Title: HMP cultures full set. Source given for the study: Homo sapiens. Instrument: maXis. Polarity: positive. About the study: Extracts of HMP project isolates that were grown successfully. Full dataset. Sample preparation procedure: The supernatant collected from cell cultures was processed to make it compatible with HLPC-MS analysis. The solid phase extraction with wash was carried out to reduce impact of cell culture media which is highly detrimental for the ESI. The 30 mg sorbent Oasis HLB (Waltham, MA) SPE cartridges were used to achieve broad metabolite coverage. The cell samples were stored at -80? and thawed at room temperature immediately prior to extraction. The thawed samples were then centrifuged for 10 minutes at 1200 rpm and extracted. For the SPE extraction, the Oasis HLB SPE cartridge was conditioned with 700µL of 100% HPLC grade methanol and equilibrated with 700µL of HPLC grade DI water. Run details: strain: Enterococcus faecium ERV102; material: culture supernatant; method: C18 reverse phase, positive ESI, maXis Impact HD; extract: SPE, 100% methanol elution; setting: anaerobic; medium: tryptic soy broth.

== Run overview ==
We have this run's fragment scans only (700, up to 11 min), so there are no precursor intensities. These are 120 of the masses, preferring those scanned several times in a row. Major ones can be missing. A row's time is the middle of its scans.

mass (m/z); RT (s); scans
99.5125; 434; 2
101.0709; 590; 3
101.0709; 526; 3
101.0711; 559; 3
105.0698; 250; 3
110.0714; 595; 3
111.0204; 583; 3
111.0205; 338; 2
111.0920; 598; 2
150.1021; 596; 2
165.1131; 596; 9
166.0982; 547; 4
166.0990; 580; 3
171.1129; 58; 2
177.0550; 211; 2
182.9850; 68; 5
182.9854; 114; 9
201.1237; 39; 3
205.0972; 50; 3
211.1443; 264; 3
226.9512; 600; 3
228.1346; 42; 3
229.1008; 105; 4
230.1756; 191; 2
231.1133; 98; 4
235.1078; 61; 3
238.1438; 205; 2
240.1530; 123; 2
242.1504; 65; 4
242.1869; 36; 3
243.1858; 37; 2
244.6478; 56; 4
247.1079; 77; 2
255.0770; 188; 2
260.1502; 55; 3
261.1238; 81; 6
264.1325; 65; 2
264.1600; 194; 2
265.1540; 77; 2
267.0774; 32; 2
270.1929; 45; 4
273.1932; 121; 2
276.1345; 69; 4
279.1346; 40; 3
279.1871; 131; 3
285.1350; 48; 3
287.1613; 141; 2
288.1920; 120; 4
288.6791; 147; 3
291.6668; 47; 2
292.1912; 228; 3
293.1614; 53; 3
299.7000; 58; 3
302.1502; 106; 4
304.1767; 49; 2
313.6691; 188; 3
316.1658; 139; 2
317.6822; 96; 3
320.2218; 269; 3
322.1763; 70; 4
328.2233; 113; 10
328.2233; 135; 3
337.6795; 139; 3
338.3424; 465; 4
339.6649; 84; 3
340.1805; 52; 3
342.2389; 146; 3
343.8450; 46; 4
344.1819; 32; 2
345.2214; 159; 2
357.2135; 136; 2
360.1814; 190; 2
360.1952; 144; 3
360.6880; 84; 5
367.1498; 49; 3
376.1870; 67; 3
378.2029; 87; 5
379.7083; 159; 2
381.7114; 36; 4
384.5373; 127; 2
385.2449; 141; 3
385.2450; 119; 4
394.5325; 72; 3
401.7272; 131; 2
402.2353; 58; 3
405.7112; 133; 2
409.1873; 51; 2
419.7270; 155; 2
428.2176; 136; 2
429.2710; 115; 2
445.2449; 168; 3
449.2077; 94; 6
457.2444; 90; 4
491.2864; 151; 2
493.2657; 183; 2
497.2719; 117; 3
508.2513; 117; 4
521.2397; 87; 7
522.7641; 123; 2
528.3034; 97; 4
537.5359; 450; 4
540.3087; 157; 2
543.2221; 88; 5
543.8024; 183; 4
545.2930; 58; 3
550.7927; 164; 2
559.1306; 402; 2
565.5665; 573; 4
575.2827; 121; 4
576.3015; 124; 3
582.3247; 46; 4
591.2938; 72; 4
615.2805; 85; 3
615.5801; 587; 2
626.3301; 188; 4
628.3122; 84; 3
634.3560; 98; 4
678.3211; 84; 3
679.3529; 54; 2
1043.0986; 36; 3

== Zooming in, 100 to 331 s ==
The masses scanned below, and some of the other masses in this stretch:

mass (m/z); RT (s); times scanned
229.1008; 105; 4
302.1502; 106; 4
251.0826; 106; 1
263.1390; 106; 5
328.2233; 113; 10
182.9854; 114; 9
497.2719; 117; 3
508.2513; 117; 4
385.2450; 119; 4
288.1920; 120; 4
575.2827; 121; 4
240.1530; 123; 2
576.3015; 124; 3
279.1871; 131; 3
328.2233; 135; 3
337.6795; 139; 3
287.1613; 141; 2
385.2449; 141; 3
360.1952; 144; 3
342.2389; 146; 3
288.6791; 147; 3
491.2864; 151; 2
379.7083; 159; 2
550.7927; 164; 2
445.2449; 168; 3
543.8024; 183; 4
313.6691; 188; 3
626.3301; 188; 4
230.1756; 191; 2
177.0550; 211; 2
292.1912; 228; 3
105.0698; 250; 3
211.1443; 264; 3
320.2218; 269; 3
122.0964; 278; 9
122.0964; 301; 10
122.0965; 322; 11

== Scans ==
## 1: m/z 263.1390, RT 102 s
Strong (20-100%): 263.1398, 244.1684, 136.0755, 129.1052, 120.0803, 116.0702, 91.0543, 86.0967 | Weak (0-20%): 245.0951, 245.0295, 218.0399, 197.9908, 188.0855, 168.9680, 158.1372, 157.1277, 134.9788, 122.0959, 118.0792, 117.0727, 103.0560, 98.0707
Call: Ion C14H19N2O3+, likely [M+H]+ of C14H18N2O3; structure open. Likely class: Carboxylic acids and derivatives.
Peak assignments: 86.0967: C5H12N+ | 91.0543: C7H7+ | 116.0702: C5H10NO2+ | 120.0803: C8H10N+ | 122.0959: C8H12N+ | 136.0755: C8H10NO+ | 263.1398: C14H19N2O3+ precursor

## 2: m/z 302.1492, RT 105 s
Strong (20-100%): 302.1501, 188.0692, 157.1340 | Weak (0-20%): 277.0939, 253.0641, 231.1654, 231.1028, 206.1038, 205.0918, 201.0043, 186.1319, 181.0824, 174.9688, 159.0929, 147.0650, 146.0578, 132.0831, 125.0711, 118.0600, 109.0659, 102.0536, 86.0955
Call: Ion formula C16H20N3O3+; adduct and structure open. This scan alone may not settle the call.

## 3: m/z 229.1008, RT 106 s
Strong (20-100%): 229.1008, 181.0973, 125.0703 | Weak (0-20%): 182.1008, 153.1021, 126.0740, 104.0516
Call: [M+H]+ of C10H16N2O2S; a weak lead is cyclo(methionylpropyl), CSCCC1NC(=O)C2CCCN2C1=O or something close to it.
Peak assignments: 125.0703: C6H9N2O+ | 153.1021: C8H13N2O+ (loss of C2H4OS) | 181.0973: C9H13N2O2+ (loss of CH4S) | 229.1008: C10H17N2O2S+ precursor

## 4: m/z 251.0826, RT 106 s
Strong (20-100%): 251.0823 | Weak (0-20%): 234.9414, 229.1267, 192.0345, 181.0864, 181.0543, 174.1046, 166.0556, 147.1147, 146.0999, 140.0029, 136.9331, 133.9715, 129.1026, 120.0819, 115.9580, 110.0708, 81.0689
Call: Comes out with scan 3, and the two masses fit one molecule, C10H16N2O2S, as [M+H]+ there and [M+Na]+ here. The ion is then C10H16N2NaO2S+.

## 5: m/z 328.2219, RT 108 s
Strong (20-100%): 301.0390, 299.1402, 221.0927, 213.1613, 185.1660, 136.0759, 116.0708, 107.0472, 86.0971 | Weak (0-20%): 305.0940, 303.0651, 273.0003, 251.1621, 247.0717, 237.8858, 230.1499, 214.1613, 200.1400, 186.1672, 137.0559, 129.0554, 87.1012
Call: Ion formula C16H30N3O4+; adduct and structure open. This scan alone may not settle the call.

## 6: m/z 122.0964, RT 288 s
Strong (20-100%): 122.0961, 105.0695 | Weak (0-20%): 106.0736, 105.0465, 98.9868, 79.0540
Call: Ion formula C8H12N+; adduct and structure open. Likely class: Benzene and substituted derivatives.
Peak assignments: 79.0540: C6H7+ (loss of C2H5N) | 105.0695: C8H9+ (loss of NH3) | 122.0961: C8H12N+ precursor

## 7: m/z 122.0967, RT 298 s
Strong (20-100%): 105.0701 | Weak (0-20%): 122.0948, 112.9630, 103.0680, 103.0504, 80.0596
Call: Ion formula C8H12N+; adduct and structure open.
Peak assignments: 105.0701: C8H9+ (loss of NH3) | 122.0948: C8H12N+ precursor

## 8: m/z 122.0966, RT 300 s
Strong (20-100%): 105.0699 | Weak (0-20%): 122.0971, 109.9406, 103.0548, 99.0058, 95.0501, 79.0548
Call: Ion formula C8H12N+; adduct and structure open. Likely class: Benzene and substituted derivatives.
Peak assignments: 79.0548: C6H7+ (loss of C2H5N) | 105.0699: C8H9+ (loss of NH3) | 122.0971: C8H12N+ precursor

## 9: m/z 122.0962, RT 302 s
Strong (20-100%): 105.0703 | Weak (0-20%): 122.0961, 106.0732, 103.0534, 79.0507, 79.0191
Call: Ion formula C8H12N+; adduct and structure open. Likely class: Benzene and substituted derivatives.
Peak assignments: 105.0703: C8H9+ (loss of NH3) | 122.0961: C8H12N+ precursor

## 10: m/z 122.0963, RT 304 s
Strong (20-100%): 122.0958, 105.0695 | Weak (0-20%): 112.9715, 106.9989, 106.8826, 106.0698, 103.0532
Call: Ion formula C8H12N+; adduct and structure open. Likely class: Benzene and substituted derivatives.
Peak assignments: 105.0695: C8H9+ (loss of NH3) | 122.0958: C8H12N+ precursor

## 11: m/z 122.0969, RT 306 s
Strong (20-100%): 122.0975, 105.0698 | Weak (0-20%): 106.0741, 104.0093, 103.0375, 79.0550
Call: Ion formula C8H12N+; adduct and structure open. Likely class: Benzene and substituted derivatives.
Peak assignments: 105.0698: C8H9+ (loss of NH3) | 122.0975: C8H12N+ precursor

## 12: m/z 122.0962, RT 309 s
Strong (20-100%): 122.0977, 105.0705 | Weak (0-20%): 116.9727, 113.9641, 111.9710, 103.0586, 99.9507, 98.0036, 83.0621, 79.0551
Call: Ion formula C8H12N+; adduct and structure open. Likely class: Benzene and substituted derivatives.
Peak assignments: 105.0705: C8H9+ (loss of NH3)

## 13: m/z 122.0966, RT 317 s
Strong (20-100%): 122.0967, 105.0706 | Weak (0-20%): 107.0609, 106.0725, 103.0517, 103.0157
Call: Ion formula C8H12N+; adduct and structure open. Likely class: Benzene and substituted derivatives.
Peak assignments: 105.0706: C8H9+ (loss of NH3) | 122.0967: C8H12N+ precursor

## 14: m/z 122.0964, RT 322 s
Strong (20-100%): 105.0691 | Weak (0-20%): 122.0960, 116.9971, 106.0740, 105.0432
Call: Ion formula C8H12N+; adduct and structure open.
Peak assignments: 105.0691: C8H9+ (loss of NH3) | 122.0960: C8H12N+ precursor

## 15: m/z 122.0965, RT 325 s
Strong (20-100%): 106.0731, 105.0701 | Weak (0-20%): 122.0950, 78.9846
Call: Ion formula C8H12N+; adduct and structure open.
Peak assignments: 105.0701: C8H9+ (loss of NH3) | 122.0950: C8H12N+ precursor

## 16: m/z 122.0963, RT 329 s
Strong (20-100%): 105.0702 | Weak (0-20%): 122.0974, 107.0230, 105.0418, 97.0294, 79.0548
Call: Ion formula C8H12N+; adduct and structure open. Likely class: Benzene and substituted derivatives.
Peak assignments: 79.0548: C6H7+ (loss of C2H5N) | 105.0702: C8H9+ (loss of NH3) | 122.0974: C8H12N+ precursor

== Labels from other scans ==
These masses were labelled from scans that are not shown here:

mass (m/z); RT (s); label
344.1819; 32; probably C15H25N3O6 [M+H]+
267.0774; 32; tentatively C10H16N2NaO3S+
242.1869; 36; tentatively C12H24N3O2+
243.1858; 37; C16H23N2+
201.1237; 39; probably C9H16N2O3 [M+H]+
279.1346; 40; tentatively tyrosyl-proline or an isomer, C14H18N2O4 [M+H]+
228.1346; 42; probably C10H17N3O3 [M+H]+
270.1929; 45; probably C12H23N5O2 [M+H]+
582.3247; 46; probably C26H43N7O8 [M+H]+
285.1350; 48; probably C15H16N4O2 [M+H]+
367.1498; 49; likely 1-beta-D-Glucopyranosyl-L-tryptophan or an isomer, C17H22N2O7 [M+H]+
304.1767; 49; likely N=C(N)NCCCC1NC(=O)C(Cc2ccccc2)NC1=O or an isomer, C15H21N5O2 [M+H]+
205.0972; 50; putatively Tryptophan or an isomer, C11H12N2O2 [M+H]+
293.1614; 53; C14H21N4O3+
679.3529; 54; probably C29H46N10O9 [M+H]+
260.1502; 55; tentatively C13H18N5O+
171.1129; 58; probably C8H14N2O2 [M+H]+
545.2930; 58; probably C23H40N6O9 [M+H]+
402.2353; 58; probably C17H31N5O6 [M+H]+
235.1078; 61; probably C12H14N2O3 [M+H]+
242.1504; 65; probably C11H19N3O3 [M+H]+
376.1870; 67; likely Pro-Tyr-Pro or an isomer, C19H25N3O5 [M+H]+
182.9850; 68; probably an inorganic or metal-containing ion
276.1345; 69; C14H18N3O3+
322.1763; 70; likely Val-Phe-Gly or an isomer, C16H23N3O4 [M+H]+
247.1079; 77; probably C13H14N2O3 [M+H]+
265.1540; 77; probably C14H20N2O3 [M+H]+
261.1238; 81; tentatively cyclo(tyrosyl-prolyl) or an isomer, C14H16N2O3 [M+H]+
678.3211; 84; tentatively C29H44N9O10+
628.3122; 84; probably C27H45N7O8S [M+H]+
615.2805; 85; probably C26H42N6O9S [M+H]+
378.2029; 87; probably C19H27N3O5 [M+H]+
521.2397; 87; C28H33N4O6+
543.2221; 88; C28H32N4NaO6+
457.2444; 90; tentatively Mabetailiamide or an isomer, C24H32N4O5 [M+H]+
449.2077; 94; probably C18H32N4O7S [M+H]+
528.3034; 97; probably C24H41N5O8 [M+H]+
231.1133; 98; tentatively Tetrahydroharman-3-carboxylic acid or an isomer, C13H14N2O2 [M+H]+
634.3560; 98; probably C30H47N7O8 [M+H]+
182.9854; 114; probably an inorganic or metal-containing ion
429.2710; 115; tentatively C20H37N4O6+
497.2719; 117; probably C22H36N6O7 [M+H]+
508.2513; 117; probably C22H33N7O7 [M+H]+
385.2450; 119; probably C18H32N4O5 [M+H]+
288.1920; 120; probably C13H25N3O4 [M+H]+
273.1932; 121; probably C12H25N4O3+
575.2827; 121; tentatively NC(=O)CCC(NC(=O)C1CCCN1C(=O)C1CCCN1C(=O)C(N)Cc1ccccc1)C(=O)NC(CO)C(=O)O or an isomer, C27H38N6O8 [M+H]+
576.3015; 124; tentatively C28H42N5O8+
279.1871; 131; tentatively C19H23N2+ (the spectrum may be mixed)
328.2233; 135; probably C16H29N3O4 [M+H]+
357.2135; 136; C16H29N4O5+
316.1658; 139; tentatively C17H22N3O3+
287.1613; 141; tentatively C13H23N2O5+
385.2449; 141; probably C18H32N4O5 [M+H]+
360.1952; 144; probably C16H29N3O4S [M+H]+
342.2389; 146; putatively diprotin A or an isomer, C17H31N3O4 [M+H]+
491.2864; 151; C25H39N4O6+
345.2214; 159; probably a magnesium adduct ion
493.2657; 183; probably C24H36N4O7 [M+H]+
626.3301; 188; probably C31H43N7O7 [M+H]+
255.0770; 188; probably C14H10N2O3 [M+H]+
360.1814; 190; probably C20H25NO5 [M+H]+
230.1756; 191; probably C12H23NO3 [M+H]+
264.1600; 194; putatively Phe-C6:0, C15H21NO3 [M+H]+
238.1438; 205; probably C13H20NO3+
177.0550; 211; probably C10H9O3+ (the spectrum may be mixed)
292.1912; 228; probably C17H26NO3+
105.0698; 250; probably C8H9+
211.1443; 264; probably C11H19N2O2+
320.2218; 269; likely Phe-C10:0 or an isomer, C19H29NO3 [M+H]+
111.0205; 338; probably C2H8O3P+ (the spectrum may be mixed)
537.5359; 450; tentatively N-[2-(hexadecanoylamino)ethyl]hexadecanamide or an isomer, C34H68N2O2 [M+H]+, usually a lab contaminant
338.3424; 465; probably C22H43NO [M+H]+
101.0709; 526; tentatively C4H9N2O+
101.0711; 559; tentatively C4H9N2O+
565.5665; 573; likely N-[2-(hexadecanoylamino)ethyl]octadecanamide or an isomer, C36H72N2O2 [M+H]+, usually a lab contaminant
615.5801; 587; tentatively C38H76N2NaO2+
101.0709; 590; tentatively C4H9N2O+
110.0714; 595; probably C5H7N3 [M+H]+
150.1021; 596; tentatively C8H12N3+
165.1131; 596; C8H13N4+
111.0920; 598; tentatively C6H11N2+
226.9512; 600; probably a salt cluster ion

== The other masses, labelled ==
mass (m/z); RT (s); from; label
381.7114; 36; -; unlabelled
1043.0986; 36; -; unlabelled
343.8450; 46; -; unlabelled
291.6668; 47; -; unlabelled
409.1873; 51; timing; probably [2M+H]+ of the molecule that gives 205.0972 (putatively Tryptophan or an isomer)
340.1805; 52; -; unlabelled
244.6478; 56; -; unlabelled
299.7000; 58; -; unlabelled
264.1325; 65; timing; probably [M+Na]+ of the molecule that gives 242.1504 (C11H19N3O3)
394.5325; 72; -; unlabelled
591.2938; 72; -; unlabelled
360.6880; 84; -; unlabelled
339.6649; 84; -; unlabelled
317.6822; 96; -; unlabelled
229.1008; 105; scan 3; tentatively cyclo(methionylpropyl) or an isomer, C10H16N2O2S [M+H]+
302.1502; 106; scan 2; probably C16H20N3O3+
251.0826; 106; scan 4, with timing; probably [M+Na]+ of the molecule that gives 229.1008 (tentatively cyclo(methionylpropyl) or an isomer)
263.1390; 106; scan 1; probably C14H18N2O3 [M+H]+
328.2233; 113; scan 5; probably C16H30N3O4+
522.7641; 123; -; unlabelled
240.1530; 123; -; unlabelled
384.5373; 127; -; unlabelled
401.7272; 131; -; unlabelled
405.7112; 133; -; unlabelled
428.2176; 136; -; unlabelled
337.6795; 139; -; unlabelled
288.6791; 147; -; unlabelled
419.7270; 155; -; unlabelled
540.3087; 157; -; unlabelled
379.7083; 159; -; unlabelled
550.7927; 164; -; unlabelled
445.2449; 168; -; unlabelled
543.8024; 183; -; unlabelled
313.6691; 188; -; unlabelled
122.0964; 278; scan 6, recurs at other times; C8H12N+ (perhaps background, or a peak's tail)
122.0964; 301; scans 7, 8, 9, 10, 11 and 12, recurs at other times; C8H12N+ (perhaps background, or a peak's tail)
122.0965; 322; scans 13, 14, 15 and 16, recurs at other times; C8H12N+ (perhaps background, or a peak's tail)
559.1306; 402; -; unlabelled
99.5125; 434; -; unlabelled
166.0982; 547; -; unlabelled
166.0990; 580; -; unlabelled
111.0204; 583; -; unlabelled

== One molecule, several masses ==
- At 50 s, 2 masses probably come from one molecule, putatively Tryptophan or an isomer (C11H12N2O2): 205.0972 [M+H]+ and 409.1873 [2M+H]+.
- At 65 s, 2 masses probably come from one molecule, C11H19N3O3: 242.1504 [M+H]+ and 264.1325 [M+Na]+.
- At 105 s, 2 masses probably come from one molecule, tentatively cyclo(methionylpropyl) or an isomer (C10H16N2O2S): 229.1008 [M+H]+ and 251.0826 [M+Na]+.